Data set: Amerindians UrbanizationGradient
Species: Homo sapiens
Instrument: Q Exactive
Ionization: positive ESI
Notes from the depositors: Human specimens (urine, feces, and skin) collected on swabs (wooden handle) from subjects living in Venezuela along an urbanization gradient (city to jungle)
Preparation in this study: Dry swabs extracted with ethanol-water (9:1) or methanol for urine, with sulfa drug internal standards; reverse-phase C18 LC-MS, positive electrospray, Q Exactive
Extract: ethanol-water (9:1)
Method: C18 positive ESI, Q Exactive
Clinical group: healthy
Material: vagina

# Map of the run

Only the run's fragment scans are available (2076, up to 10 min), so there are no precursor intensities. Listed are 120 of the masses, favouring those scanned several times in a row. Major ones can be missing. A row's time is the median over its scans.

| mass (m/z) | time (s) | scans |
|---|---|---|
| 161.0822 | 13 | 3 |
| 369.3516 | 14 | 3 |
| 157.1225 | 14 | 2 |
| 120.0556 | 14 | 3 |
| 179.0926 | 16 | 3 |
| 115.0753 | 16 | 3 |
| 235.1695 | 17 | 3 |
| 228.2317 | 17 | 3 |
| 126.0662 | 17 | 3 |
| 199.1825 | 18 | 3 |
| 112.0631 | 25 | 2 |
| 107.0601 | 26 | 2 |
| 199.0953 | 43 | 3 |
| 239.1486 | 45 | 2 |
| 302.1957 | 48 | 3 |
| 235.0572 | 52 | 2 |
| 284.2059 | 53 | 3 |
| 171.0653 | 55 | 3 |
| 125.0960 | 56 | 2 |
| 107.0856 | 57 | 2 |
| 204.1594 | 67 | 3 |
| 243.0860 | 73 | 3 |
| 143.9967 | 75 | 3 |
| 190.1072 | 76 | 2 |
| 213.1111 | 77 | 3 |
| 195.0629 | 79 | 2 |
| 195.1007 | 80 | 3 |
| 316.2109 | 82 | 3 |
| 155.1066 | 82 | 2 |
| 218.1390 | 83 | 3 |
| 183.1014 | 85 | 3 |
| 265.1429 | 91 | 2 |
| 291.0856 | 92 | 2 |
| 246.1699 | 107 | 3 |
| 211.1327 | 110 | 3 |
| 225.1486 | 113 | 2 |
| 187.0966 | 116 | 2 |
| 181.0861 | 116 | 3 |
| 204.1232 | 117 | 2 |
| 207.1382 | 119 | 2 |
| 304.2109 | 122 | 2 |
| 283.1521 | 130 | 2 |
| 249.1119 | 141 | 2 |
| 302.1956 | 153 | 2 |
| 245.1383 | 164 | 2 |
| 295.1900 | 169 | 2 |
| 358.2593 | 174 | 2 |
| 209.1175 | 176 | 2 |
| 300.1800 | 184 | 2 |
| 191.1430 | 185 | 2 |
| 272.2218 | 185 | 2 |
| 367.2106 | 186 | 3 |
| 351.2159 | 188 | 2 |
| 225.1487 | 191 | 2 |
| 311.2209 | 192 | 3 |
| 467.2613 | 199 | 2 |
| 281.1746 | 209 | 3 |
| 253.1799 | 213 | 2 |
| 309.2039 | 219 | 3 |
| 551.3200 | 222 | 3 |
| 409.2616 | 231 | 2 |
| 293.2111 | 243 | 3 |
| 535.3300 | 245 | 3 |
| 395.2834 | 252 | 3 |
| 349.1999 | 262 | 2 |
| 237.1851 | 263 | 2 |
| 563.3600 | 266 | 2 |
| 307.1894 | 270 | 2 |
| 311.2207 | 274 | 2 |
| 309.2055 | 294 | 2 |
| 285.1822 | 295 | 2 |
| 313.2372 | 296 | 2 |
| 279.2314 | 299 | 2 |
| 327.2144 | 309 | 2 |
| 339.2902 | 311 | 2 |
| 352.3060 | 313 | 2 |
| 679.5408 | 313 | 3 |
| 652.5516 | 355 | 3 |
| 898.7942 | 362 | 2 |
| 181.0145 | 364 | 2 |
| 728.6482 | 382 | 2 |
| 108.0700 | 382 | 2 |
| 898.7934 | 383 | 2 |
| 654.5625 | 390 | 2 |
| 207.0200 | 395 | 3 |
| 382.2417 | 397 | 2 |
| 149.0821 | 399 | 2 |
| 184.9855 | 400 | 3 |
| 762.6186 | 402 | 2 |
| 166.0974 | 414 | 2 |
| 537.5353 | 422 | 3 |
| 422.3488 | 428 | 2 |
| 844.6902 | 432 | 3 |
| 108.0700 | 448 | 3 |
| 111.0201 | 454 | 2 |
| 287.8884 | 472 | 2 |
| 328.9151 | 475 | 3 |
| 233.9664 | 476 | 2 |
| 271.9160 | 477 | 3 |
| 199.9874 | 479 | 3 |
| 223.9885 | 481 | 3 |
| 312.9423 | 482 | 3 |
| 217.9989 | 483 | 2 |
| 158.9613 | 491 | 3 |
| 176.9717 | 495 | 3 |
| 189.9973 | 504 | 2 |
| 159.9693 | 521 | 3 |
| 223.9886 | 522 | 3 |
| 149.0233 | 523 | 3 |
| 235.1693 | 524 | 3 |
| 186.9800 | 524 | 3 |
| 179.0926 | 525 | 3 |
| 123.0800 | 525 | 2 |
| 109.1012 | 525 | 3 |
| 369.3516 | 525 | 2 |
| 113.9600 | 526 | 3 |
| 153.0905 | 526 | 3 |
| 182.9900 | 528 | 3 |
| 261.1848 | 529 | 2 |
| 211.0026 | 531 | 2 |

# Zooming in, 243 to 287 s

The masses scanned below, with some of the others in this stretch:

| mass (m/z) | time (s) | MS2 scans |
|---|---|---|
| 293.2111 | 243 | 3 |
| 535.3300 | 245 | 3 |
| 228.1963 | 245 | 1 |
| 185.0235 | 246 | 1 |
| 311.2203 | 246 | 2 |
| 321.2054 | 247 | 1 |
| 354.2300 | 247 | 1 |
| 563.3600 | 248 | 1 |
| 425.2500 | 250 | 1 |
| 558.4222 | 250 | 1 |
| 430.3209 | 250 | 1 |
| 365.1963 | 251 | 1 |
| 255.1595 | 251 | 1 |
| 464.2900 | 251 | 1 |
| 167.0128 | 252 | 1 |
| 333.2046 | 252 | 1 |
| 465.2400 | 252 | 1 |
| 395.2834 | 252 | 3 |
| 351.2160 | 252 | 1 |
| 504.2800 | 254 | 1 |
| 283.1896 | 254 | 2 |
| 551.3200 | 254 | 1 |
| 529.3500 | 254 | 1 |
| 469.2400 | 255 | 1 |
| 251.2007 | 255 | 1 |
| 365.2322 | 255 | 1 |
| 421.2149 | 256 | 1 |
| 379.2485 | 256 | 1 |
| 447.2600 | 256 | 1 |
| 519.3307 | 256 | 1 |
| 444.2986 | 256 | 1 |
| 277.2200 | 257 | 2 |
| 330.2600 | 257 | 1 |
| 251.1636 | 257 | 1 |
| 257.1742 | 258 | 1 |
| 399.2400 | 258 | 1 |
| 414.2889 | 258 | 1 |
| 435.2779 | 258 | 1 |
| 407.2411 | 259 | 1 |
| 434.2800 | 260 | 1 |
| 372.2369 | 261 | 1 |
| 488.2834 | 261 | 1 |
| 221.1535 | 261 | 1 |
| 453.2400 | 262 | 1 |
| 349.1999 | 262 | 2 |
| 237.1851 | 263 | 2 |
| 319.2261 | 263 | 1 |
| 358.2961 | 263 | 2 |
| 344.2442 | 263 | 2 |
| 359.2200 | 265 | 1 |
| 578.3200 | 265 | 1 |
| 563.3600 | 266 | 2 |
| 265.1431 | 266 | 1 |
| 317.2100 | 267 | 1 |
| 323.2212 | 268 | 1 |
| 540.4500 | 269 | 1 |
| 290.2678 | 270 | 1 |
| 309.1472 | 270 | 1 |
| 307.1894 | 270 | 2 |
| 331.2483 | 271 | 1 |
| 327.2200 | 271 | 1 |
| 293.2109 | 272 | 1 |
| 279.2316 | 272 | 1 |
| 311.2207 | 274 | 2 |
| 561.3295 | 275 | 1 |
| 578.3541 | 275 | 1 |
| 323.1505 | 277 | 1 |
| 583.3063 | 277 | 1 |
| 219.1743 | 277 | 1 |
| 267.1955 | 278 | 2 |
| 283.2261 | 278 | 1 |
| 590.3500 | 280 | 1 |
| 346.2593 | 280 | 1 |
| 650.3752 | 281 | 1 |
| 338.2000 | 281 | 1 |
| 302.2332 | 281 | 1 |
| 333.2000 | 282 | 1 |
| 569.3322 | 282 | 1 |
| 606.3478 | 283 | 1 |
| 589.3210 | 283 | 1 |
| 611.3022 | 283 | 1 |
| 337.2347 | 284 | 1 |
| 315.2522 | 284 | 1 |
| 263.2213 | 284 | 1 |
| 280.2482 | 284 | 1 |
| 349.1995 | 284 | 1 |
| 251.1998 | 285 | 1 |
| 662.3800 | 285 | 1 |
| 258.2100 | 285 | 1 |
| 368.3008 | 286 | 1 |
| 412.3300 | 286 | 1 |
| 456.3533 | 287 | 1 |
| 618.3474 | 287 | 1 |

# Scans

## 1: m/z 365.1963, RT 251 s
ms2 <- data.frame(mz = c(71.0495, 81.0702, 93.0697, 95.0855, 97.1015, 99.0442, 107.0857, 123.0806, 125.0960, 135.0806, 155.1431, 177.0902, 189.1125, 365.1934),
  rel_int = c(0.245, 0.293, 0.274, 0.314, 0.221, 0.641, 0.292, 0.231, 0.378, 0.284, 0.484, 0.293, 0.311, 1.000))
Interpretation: Best ion formula, uncertain: C20H29O6+. This ion alone may not settle the call.
Fragment ions: m/z 71.0495 C4H7O+; m/z 81.0702 C6H9+; m/z 93.0697 C7H9+; m/z 95.0855 C7H11+; m/z 97.1015 C7H13+; m/z 99.0442 C5H7O2+; m/z 107.0857 C8H11+; m/z 135.0806 C9H11O+; m/z 155.1431 C10H19O+; m/z 177.0902 C11H13O2+; m/z 189.1125 C9H17O4+; m/z 365.1934 C20H29O6+ precursor

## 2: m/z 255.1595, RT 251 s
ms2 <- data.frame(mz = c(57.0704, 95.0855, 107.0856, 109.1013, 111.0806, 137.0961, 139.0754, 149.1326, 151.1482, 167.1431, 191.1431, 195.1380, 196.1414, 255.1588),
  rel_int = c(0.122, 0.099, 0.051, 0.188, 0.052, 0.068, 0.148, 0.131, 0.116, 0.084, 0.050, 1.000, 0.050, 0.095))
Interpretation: Ion C14H23O4+, likely [M+H]+ of C14H22O4; structure open.
Fragment ions: m/z 57.0704 C4H9+; m/z 95.0855 C7H11+; m/z 107.0856 C8H11+; m/z 109.1013 C8H13+; m/z 111.0806 C7H11O+; m/z 137.0961 C9H13O+; m/z 139.0754 C8H11O2+; m/z 149.1326 C11H17+; m/z 151.1482 C11H19+; m/z 167.1431 C11H19O+ (C3H4O3 lost); m/z 191.1431 C13H19O+ (CH2O2 + H2O lost); m/z 195.1380 C12H19O2+ (C2H4O2 lost); m/z 255.1588 C14H23O4+ precursor

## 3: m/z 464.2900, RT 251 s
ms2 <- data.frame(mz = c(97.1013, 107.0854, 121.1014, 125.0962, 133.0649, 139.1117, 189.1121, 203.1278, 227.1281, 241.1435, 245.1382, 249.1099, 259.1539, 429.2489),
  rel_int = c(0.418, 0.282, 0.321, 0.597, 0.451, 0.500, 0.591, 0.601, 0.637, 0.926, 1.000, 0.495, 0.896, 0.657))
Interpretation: Small ions: 107.0854 C8H11+, 97.1013 C7H13+.

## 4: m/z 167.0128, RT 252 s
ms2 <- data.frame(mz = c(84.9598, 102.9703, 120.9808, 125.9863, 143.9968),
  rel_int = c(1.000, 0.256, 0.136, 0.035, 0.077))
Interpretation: Likely inorganic or metal-containing ion.

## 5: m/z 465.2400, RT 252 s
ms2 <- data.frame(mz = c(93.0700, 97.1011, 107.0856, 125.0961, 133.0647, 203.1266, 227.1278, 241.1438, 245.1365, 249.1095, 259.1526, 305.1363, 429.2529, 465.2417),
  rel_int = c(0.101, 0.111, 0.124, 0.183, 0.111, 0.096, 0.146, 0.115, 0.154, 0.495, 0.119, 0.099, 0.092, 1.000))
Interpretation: Small ions: 107.0856 C8H11+, 97.1011 C7H13+, 93.0700 C7H9+.

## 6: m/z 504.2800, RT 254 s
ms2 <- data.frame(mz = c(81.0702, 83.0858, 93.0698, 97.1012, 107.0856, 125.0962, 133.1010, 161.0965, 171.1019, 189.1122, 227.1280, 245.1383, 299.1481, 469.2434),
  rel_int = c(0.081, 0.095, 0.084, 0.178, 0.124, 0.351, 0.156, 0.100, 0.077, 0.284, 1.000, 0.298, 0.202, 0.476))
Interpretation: Best ion formula, uncertain: C24H42NO10+. This ion alone may not settle the call.
Fragment ions: m/z 81.0702 C6H9+; m/z 83.0858 C6H11+; m/z 93.0698 C7H9+; m/z 97.1012 C7H13+; m/z 107.0856 C8H11+; m/z 161.0965 C11H13O+; m/z 171.1019 C9H15O3+; m/z 189.1122 C9H17O4+; m/z 227.1280 C12H19O4+; m/z 245.1383 C12H21O5+; m/z 299.1481 C15H23O6+; m/z 469.2434 C24H37O9+ (H2O + NH3 lost)

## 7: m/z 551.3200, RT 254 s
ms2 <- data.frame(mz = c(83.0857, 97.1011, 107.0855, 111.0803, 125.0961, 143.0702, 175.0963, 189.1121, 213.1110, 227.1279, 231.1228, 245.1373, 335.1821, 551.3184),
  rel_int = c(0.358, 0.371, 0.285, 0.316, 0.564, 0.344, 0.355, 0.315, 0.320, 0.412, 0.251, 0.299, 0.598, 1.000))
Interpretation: Ion C30H47O9+, likely [M+H-H2O]+ of C30H48O10; structure open. Class: Steroids and steroid derivatives. A better scan would help confirm this.
Fragment ions: m/z 83.0857 C6H11+; m/z 97.1011 C7H13+; m/z 107.0855 C8H11+; m/z 111.0803 C7H11O+; m/z 143.0702 C7H11O3+; m/z 175.0963 C8H15O4+; m/z 189.1121 C9H17O4+; m/z 213.1110 C11H17O4+; m/z 227.1279 C12H19O4+; m/z 231.1228 C11H19O5+; m/z 245.1373 C12H21O5+; m/z 551.3184 C30H47O9+ precursor

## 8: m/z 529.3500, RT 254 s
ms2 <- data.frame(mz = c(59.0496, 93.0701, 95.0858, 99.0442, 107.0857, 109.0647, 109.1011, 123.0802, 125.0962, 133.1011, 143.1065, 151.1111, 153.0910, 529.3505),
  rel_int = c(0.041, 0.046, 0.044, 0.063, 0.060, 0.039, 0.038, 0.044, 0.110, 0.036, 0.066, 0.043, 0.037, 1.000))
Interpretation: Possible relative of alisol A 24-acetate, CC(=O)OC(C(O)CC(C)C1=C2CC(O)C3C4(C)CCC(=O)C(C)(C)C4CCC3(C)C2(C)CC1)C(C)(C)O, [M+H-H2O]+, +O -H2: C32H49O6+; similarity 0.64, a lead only. Candidate ion formulas, none certain: C32H49O6+, score 0.61; C27H49N2O8+, score 0.18; C30H50NaO6+, score 0.08. Assuming C32H49O6+: fragments: 153.0910 C9H13O2+, 151.1111 C10H15O+, 143.1065 C8H15O2+, 109.1011 C8H13+, 109.0647 C7H9O+, 107.0857 C8H11+, 99.0442 C5H7O2+, 95.0858 C7H11+, 93.0701 C7H9+, 59.0496 C3H7O+.

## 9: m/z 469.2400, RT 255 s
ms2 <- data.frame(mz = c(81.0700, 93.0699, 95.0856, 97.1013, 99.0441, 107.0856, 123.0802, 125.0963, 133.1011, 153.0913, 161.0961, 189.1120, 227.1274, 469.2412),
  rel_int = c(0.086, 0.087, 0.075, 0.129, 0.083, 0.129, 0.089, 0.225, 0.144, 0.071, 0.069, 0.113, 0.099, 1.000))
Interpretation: Best ion formula, uncertain: C22H38NaO9+.
Fragment ions: m/z 81.0700 C6H9+; m/z 93.0699 C7H9+; m/z 95.0856 C7H11+; m/z 97.1013 C7H13+; m/z 99.0441 C5H7O2+; m/z 107.0856 C8H11+; m/z 153.0913 C9H13O2+; m/z 161.0961 C11H13O+; m/z 189.1120 C9H17O4+; m/z 227.1274 C12H19O4+; m/z 469.2412 C22H38NaO9+ precursor

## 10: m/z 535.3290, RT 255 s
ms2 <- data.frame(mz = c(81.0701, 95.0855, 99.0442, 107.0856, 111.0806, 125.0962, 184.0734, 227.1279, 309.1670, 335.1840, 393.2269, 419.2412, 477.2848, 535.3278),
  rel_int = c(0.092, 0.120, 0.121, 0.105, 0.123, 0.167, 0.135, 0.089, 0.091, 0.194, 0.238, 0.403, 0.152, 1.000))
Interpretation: Candidate ion formulas, none certain: C30H47O8+, score 0.14. Small ions: 107.0856 C8H11+, 95.0855 C7H11+, 81.0701 C6H9+.

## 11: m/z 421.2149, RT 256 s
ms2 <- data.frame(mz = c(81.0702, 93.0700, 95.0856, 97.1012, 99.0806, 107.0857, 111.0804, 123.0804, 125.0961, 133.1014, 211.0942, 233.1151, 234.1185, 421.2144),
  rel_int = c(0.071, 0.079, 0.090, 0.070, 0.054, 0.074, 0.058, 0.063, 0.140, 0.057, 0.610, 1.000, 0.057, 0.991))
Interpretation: Small ions: 107.0857 C8H11+, 97.1012 C7H13+, 95.0856 C7H11+, 93.0700 C7H9+, 81.0702 C6H9+.

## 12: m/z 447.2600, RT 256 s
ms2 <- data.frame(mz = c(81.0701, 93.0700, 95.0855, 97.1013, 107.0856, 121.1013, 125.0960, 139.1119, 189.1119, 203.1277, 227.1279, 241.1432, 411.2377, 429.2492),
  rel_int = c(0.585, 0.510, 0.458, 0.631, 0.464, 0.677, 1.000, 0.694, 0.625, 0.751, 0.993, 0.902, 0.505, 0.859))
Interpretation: Best ion formula, uncertain: C22H39O9+.
Fragment ions: m/z 81.0701 C6H9+; m/z 93.0700 C7H9+; m/z 95.0855 C7H11+; m/z 97.1013 C7H13+; m/z 107.0856 C8H11+; m/z 139.1119 C9H15O+; m/z 189.1119 C9H17O4+; m/z 203.1277 C10H19O4+; m/z 227.1279 C12H19O4+; m/z 241.1432 C13H21O4+; m/z 411.2377 C22H35O7+ (2 H2O lost); m/z 429.2492 C22H37O8+ (H2O lost)

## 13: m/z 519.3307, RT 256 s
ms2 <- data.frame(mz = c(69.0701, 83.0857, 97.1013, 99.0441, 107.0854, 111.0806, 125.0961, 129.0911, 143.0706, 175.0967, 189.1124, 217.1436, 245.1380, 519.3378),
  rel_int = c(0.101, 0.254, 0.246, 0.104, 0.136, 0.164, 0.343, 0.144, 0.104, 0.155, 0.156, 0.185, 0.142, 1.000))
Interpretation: Candidate ion formulas, none certain: C30H47O7+, score 0.45. Small ions: 107.0854 C8H11+, 97.1013 C7H13+, 83.0857 C6H11+, 69.0701 C5H9+.

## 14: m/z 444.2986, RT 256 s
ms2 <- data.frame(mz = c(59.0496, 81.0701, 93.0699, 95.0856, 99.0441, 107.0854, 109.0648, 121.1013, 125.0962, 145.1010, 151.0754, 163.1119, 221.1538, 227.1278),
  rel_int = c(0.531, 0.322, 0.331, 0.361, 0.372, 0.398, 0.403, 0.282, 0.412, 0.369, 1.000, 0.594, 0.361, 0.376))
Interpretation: Ion C23H42NO7+, likely [M+NH4]+ of C23H38O7; structure open. A better scan would help confirm this.
Fragment ions: m/z 59.0496 C3H7O+; m/z 81.0701 C6H9+; m/z 93.0699 C7H9+; m/z 95.0856 C7H11+; m/z 99.0441 C5H7O2+; m/z 107.0854 C8H11+; m/z 109.0648 C7H9O+; m/z 145.1010 C11H13+; m/z 151.0754 C9H11O2+; m/z 163.1119 C11H15O+; m/z 221.1538 C14H21O2+; m/z 227.1278 C12H19O4+

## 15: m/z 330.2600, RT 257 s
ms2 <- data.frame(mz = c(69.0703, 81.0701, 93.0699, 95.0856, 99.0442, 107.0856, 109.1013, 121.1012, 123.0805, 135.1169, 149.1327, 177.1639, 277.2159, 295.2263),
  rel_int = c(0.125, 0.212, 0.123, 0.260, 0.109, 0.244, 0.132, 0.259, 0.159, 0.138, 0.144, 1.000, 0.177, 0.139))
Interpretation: Small ions: 109.1013 C8H13+, 107.0856 C8H11+, 95.0856 C7H11+, 93.0699 C7H9+, 81.0701 C6H9+, 69.0703 C5H9+.

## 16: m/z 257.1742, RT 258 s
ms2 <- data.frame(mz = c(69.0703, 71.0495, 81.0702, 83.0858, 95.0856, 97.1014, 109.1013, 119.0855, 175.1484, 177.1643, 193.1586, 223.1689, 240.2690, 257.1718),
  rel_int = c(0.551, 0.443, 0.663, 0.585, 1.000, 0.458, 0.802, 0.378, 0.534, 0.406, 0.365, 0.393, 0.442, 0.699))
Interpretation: Probably FA 14:2;O2, C14H24O4, as [M+H]+.
Fragment ions: m/z 69.0703 C5H9+; m/z 71.0495 C4H7O+; m/z 81.0702 C6H9+; m/z 83.0858 C6H11+; m/z 95.0856 C7H11+; m/z 97.1014 C7H13+; m/z 109.1013 C8H13+; m/z 119.0855 C9H11+; m/z 175.1484 C13H19+; m/z 177.1643 C13H21+ (CH4O4 lost); m/z 193.1586 C13H21O+ (CH2O2 + H2O lost)

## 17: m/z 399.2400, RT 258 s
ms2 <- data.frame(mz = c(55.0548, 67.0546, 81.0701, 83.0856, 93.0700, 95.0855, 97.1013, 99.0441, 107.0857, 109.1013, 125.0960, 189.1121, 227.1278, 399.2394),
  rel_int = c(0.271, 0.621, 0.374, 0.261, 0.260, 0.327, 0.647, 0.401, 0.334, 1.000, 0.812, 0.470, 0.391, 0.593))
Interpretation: Ion C21H35O7+, likely [M+H]+ of C21H34O7; structure open.
Fragment ions: m/z 55.0548 C4H7+; m/z 67.0546 C5H7+; m/z 81.0701 C6H9+; m/z 83.0856 C6H11+; m/z 93.0700 C7H9+; m/z 95.0855 C7H11+; m/z 97.1013 C7H13+; m/z 99.0441 C5H7O2+; m/z 107.0857 C8H11+; m/z 109.1013 C8H13+; m/z 189.1121 C9H17O4+; m/z 227.1278 C12H19O4+; m/z 399.2394 C21H35O7+ precursor

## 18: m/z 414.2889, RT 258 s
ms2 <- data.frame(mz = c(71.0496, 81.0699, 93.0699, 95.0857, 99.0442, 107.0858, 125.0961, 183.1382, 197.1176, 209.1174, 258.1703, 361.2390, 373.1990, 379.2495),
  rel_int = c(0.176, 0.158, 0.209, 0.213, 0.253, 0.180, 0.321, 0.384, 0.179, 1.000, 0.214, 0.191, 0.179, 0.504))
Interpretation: Small ions: 107.0858 C8H11+, 95.0857 C7H11+, 93.0699 C7H9+, 81.0699 C6H9+, 71.0496 C4H7O+.

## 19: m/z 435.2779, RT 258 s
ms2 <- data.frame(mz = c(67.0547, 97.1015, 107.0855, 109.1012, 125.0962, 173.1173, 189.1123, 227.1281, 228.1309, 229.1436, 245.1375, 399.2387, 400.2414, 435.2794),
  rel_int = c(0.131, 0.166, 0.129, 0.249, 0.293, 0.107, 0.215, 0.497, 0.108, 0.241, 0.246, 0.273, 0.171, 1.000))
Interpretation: Losses from the precursor: H2O + NH3 to 400.2414. Small ions: 109.1012 C8H13+, 107.0855 C8H11+, 97.1015 C7H13+, 67.0547 C5H7+.

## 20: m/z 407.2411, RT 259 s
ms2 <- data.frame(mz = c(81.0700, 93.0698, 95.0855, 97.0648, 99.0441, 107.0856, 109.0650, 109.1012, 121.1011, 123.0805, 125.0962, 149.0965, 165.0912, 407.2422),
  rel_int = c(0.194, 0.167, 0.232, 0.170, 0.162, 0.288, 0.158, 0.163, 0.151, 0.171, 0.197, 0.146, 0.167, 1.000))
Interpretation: Best formula C21H36O6 as [M+Na]+; not identified further.
Fragment ions: m/z 81.0700 C6H9+; m/z 93.0698 C7H9+; m/z 95.0855 C7H11+; m/z 97.0648 C6H9O+; m/z 99.0441 C5H7O2+; m/z 107.0856 C8H11+; m/z 109.0650 C7H9O+; m/z 109.1012 C8H13+; m/z 149.0965 C10H13O+; m/z 165.0912 C10H13O2+; m/z 407.2422 C21H36NaO6+ precursor

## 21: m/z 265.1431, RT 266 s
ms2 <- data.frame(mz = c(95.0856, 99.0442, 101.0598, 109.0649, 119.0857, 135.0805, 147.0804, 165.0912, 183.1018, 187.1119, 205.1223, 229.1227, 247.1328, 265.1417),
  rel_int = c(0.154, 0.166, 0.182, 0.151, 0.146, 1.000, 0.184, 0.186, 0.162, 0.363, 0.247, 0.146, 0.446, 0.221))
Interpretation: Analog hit: Rupestonic acid | C=C(C(=O)O)C1CCC(C)C2CC(=O)C(C)=C2C1 | [M+H]+ | delta +15.9949 | +O. Formula C15H20O4, [M+H]+. The scaffold is a hypothesis.
Fragment ions: m/z 95.0856 C7H11+; m/z 99.0442 C5H7O2+; m/z 109.0649 C7H9O+; m/z 119.0857 C9H11+; m/z 135.0805 C9H11O+; m/z 147.0804 C10H11O+; m/z 187.1119 C13H15O+ (C2H6O3 lost); m/z 205.1223 C13H17O2+ (C2H4O2 lost); m/z 229.1227 C15H17O2+ (2 H2O lost); m/z 247.1328 C15H19O3+ (H2O lost); m/z 265.1417 C15H21O4+ precursor

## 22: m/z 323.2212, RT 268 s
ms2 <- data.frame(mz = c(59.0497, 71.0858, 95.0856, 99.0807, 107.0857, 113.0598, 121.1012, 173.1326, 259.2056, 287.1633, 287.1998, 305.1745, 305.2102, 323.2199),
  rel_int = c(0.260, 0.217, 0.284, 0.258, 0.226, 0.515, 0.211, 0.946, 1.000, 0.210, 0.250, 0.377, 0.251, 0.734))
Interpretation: The ion is C19H31O4+.
Fragment ions: m/z 59.0497 C3H7O+; m/z 71.0858 C5H11+; m/z 95.0856 C7H11+; m/z 99.0807 C6H11O+; m/z 107.0857 C8H11+; m/z 113.0598 C6H9O2+; m/z 173.1326 C13H17+; m/z 259.2056 C18H27O+ (CH2O2 + H2O lost); m/z 287.1998 C19H27O2+ (2 H2O lost); m/z 305.2102 C19H29O3+ (H2O lost); m/z 323.2199 C19H31O4+ precursor

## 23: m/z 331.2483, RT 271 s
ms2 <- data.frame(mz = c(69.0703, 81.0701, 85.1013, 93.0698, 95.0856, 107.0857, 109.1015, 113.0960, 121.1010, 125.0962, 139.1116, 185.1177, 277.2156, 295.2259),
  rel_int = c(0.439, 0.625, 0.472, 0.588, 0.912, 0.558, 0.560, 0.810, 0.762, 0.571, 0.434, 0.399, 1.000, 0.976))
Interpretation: Ion C18H35O5+, likely [M+H]+ of C18H34O5; structure open.
Fragment ions: m/z 69.0703 C5H9+; m/z 81.0701 C6H9+; m/z 85.1013 C6H13+; m/z 93.0698 C7H9+; m/z 95.0856 C7H11+; m/z 107.0857 C8H11+; m/z 109.1015 C8H13+; m/z 113.0960 C7H13O+; m/z 139.1116 C9H15O+; m/z 185.1177 C10H17O3+; m/z 277.2156 C18H29O2+ (3 H2O lost); m/z 295.2259 C18H31O3+ (2 H2O lost)

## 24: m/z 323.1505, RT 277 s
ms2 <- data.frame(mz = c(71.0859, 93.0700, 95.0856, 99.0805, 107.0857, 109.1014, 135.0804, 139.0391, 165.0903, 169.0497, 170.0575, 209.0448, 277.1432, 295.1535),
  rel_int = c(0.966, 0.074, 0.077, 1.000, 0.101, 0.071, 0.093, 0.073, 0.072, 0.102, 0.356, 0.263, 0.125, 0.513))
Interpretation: The ion is C17H23O6+.
Fragment ions: m/z 71.0859 C5H11+; m/z 93.0700 C7H9+; m/z 95.0856 C7H11+; m/z 99.0805 C6H11O+; m/z 107.0857 C8H11+; m/z 109.1014 C8H13+; m/z 135.0804 C9H11O+; m/z 139.0391 C7H7O3+; m/z 165.0903 C10H13O2+; m/z 169.0497 C8H9O4+; m/z 170.0575 C8H10O4+•; m/z 209.0448 C10H9O5+; m/z 277.1432 C16H21O4+ (CH2O2 lost); m/z 295.1535 C16H23O5+ (CO lost)

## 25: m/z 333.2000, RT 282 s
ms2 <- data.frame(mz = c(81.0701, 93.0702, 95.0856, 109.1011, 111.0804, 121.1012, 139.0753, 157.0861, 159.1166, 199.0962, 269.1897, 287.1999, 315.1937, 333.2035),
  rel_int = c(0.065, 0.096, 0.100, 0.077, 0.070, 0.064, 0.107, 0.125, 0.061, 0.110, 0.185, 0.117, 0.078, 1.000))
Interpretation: Small ions: 159.1166 C12H15+, 109.1011 C8H13+, 95.0856 C7H11+, 93.0702 C7H9+, 81.0701 C6H9+.

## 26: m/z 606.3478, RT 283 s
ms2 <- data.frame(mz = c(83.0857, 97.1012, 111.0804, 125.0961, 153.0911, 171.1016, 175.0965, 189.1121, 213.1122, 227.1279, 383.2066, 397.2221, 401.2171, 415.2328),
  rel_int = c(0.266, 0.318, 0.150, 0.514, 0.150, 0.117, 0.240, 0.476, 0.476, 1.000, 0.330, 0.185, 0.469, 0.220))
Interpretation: Best ion formula, uncertain: C29H52NO12+.
Fragment ions: m/z 83.0857 C6H11+; m/z 97.1012 C7H13+; m/z 111.0804 C7H11O+; m/z 153.0911 C9H13O2+; m/z 171.1016 C9H15O3+; m/z 175.0965 C8H15O4+; m/z 189.1121 C9H17O4+; m/z 213.1122 C11H17O4+; m/z 227.1279 C12H19O4+; m/z 383.2066 C20H31O7+; m/z 397.2221 C21H33O7+; m/z 401.2171 C20H33O8+; m/z 415.2328 C21H35O8+

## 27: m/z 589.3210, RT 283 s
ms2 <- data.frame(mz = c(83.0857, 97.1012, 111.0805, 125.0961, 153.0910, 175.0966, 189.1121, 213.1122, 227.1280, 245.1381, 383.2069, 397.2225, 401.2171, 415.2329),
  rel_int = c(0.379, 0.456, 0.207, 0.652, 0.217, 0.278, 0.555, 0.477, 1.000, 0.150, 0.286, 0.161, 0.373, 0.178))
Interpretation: Best ion formula, uncertain: C29H49O12+.
Fragment ions: m/z 83.0857 C6H11+; m/z 97.1012 C7H13+; m/z 111.0805 C7H11O+; m/z 153.0910 C9H13O2+; m/z 175.0966 C8H15O4+; m/z 189.1121 C9H17O4+; m/z 213.1122 C11H17O4+; m/z 227.1280 C12H19O4+; m/z 245.1381 C12H21O5+; m/z 383.2069 C20H31O7+; m/z 397.2225 C21H33O7+; m/z 401.2171 C20H33O8+; m/z 415.2329 C21H35O8+

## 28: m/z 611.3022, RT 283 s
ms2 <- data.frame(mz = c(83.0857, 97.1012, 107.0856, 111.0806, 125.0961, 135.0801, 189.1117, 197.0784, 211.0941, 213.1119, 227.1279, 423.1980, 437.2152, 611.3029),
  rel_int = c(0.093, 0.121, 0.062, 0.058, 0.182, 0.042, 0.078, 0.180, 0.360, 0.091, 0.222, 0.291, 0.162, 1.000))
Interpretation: Best ion formula, uncertain: C29H48NaO12+.
Fragment ions: m/z 83.0857 C6H11+; m/z 97.1012 C7H13+; m/z 107.0856 C8H11+; m/z 111.0806 C7H11O+; m/z 135.0801 C9H11O+; m/z 189.1117 C9H17O4+; m/z 197.0784 C8H14NaO4+; m/z 211.0941 C9H16NaO4+; m/z 213.1119 C11H17O4+; m/z 227.1279 C12H19O4+; m/z 423.1980 C20H32NaO8+; m/z 611.3029 C29H48NaO12+ precursor

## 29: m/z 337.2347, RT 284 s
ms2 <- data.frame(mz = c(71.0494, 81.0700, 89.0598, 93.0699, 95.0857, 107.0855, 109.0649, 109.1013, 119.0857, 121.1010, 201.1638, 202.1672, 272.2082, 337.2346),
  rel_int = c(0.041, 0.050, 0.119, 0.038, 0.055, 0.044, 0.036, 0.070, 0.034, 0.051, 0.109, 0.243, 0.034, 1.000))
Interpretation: Small ions: 119.0857 C9H11+, 109.1013 C8H13+, 107.0855 C8H11+, 95.0857 C7H11+, 93.0699 C7H9+, 89.0598 C4H9O2+, 81.0700 C6H9+.

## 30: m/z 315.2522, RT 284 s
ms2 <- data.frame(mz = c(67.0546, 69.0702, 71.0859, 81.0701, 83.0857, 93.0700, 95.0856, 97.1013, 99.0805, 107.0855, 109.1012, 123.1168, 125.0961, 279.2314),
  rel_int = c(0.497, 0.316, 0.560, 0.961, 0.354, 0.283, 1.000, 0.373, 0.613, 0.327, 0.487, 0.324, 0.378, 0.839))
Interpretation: Ion C18H35O4+, likely [M+H]+ of C18H34O4; structure open.
Structure candidates for C18H34O4 [M+H]+, most likely first: 10% 18-hydroxy-(9,10)-epoxy-octadecanoate, O=C(O)CCCCCCCC1OC1CCCCCCCCO; 90% not listed
Fragment ions: m/z 67.0546 C5H7+; m/z 69.0702 C5H9+; m/z 71.0859 C5H11+; m/z 81.0701 C6H9+; m/z 83.0857 C6H11+; m/z 93.0700 C7H9+; m/z 95.0856 C7H11+; m/z 97.1013 C7H13+; m/z 99.0805 C6H11O+; m/z 107.0855 C8H11+; m/z 109.1012 C8H13+; m/z 123.1168 C9H15+; m/z 279.2314 C18H31O2+ (2 H2O lost)

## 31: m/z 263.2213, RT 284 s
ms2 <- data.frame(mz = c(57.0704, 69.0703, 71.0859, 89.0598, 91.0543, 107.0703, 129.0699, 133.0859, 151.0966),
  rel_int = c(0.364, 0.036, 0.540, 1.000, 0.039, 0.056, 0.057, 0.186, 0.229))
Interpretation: [M+H]+ of C14H30O4, probably 2-[2-(2-octoxyethoxy)ethoxy]ethanol, CCCCCCCCOCCOCCOCCO. Class: Organooxygen compounds.
Structure candidates for C14H30O4 [M+H]+, most likely first: 71% 2-[2-(2-octoxyethoxy)ethoxy]ethanol, CCCCCCCCOCCOCCOCCO; 4% 2-[2-[2-(2-ethylhexoxy)ethoxy]ethoxy]ethanol, CCCCC(CC)COCCOCCOCCO; 25% not listed
Fragment ions: m/z 57.0704 C4H9+ (*CCCC); m/z 71.0859 C5H11+ (*CCCCC); m/z 107.0703 C4H11O3+ (*OCCOCCO); m/z 151.0966 C6H15O4+ (*OCCOCCOCCO)

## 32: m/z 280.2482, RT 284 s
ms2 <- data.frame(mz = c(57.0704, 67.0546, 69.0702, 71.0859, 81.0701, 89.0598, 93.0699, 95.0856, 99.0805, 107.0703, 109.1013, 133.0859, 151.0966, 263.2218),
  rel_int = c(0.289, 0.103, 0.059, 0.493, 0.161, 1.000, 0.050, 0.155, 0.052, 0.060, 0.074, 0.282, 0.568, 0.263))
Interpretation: Elutes with scan 31, and together they fit one molecule, C14H30O4, as [M+H]+ there and [M+NH4]+ here. [M+NH4]+ of C14H30O4; best candidate, uncertain: 2-[2-(2-octoxyethoxy)ethoxy]ethanol, CCCCCCCCOCCOCCOCCO. Class: Organooxygen compounds.
Structure candidates for C14H30O4 [M+NH4]+, most likely first: 58% 2-[2-(2-octoxyethoxy)ethoxy]ethanol, CCCCCCCCOCCOCCOCCO; 4% 2-[2-[2-(2-ethylhexoxy)ethoxy]ethoxy]ethanol, CCCCC(CC)COCCOCCOCCO; 38% not listed
Fragment ions: m/z 57.0704 C4H9+; m/z 67.0546 C5H7+; m/z 69.0702 C5H9+; m/z 71.0859 C5H11+; m/z 81.0701 C6H9+; m/z 93.0699 C7H9+; m/z 95.0856 C7H11+; m/z 99.0805 C6H11O+; m/z 107.0703 C4H11O3+; m/z 109.1013 C8H13+; m/z 151.0966 C6H15O4+; m/z 263.2218 C14H31O4+ (NH3 lost)

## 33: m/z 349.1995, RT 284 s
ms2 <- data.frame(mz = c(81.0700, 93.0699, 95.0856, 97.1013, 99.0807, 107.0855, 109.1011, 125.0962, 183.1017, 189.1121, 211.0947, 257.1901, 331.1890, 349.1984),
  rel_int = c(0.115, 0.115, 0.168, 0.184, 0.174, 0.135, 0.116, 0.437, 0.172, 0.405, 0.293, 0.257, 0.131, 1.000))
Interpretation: Losses from the precursor: H2O to 331.1890. Small ions: 109.1011 C8H13+, 107.0855 C8H11+, 97.1013 C7H13+, 95.0856 C7H11+, 93.0699 C7H9+, 81.0700 C6H9+.

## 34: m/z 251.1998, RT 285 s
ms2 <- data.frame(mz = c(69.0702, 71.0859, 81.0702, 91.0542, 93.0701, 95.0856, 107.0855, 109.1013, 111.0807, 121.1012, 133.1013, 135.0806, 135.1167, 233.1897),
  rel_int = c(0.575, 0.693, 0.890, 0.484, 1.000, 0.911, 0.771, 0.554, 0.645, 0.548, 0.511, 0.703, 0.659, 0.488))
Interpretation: Losses from the precursor: H2O to 233.1897. Small ions: 135.1167 C10H15+, 109.1013 C8H13+, 107.0855 C8H11+, 95.0856 C7H11+, 93.0701 C7H9+, 91.0542 C7H7+, 81.0702 C6H9+, 71.0859 C5H11+, 69.0702 C5H9+.

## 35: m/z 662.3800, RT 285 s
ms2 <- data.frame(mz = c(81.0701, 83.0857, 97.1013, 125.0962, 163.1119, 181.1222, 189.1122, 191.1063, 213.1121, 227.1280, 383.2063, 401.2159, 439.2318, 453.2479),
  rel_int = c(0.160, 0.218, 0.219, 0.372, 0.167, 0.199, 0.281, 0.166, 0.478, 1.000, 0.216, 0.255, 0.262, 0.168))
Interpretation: Best ion formula, uncertain: C32H56NO13+.
Fragment ions: m/z 81.0701 C6H9+; m/z 83.0857 C6H11+; m/z 97.1013 C7H13+; m/z 163.1119 C11H15O+; m/z 181.1222 C11H17O2+; m/z 189.1122 C9H17O4+; m/z 191.1063 C12H15O2+; m/z 213.1121 C11H17O4+; m/z 227.1280 C12H19O4+; m/z 383.2063 C20H31O7+; m/z 401.2159 C20H33O8+; m/z 439.2318 C23H35O8+; m/z 453.2479 C24H37O8+

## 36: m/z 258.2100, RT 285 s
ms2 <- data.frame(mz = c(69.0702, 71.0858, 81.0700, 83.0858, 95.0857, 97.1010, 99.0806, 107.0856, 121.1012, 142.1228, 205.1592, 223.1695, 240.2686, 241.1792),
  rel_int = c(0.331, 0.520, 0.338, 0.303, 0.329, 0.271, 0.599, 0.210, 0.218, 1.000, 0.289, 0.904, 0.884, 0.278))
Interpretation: Unassigned.

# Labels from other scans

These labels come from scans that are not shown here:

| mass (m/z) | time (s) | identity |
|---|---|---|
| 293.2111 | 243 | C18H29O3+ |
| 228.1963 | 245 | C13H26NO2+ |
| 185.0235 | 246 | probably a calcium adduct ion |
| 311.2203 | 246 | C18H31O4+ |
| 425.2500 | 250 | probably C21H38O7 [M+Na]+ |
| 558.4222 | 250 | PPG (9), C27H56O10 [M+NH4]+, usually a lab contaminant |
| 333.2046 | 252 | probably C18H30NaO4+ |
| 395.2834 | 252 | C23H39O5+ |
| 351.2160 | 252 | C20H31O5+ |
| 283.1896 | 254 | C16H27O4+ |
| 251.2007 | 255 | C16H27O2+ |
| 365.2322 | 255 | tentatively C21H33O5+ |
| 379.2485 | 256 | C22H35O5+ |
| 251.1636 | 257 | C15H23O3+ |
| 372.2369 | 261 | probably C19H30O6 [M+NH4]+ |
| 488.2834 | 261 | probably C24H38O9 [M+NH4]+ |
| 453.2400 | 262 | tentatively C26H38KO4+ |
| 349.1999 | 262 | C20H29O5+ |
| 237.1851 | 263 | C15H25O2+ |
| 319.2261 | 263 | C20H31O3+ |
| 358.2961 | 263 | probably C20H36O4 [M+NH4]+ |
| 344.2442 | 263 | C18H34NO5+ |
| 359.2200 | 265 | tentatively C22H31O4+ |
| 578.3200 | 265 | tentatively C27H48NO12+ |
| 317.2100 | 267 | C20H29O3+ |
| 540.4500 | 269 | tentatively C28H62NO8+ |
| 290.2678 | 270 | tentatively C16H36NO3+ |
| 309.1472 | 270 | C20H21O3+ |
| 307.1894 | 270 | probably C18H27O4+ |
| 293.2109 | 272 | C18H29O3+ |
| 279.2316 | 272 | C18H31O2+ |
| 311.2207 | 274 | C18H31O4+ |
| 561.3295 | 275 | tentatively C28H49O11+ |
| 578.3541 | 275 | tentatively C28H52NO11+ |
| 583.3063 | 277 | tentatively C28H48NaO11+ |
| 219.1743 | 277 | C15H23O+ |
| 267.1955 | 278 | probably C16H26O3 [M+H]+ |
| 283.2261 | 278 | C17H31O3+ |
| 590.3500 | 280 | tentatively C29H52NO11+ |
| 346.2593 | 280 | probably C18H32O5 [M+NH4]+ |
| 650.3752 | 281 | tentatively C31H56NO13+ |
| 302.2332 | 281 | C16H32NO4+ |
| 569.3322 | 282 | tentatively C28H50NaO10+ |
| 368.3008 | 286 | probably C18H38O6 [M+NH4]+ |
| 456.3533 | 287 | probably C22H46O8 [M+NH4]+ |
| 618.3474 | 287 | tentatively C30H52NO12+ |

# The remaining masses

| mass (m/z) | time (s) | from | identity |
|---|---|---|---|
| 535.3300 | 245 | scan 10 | no label |
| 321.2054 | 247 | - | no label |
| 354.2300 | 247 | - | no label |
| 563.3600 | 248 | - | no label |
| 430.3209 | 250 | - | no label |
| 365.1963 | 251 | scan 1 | tentatively C20H29O6+ |
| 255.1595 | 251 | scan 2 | probably C14H22O4 [M+H]+ |
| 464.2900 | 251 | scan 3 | no label |
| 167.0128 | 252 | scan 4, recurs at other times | probably an inorganic or metal-containing ion (perhaps background, or a peak's tail) |
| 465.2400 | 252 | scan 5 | no label |
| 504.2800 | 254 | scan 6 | tentatively C24H42NO10+ |
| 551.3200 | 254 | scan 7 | probably C30H48O10 [M+H-H2O]+ |
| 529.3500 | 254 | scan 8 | no label |
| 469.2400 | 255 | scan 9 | tentatively C22H38NaO9+ |
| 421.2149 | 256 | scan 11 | no label |
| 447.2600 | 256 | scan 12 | tentatively C22H39O9+ |
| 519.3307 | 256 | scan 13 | no label |
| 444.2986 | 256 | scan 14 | probably C23H38O7 [M+NH4]+ |
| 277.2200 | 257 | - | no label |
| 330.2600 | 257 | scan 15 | no label |
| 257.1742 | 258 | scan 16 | likely FA 14:2;O2, C14H24O4 [M+H]+ |
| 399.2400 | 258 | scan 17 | probably C21H34O7 [M+H]+ |
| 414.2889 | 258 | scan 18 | no label |
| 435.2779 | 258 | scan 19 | no label |
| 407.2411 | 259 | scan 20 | probably C21H36O6 [M+Na]+ |
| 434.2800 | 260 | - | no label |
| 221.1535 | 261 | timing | probably [M+H-2H2O]+ of the molecule that gives 257.1742 (likely FA 14:2;O2) |
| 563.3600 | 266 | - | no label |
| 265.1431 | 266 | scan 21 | probably C15H20O4 [M+H]+ |
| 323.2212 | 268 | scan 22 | C19H31O4+ |
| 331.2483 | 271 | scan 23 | probably C18H34O5 [M+H]+ |
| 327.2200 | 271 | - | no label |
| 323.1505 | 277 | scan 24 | C17H23O6+ |
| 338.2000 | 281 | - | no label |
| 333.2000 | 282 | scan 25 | no label |
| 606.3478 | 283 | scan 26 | tentatively C29H52NO12+ |
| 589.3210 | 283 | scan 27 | tentatively C29H49O12+ |
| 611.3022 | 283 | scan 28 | tentatively C29H48NaO12+ |
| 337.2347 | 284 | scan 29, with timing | probably [M+Na]+ of the molecule that gives 315.2522 (C18H34O4) |
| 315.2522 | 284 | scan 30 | probably C18H34O4 [M+H]+ |
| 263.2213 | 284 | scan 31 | likely 2-[2-(2-octoxyethoxy)ethoxy]ethanol, C14H30O4 [M+H]+, usually a lab contaminant |
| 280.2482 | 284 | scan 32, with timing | probably [M+NH4]+ of the molecule that gives 263.2213 (likely 2-[2-(2-octoxyethoxy)ethoxy]ethanol), usually a lab contaminant |
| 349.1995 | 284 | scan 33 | no label |
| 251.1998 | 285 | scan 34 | no label |
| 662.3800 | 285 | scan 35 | tentatively C32H56NO13+ |
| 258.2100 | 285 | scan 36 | no label |
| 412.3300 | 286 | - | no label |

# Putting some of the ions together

- At 258 s, 2 masses probably come from one molecule, likely FA 14:2;O2 (C14H24O4): 257.1742 [M+H]+ and 221.1535 [M+H-2H2O]+.
- At 284 s, 2 masses probably come from one molecule, C18H34O4: 315.2522 [M+H]+ and 337.2347 [M+Na]+.
- At 284 s, 2 masses probably come from one molecule, likely 2-[2-(2-octoxyethoxy)ethoxy]ethanol (C14H30O4), usually a lab contaminant: 263.2213 [M+H]+ and 280.2482 [M+NH4]+.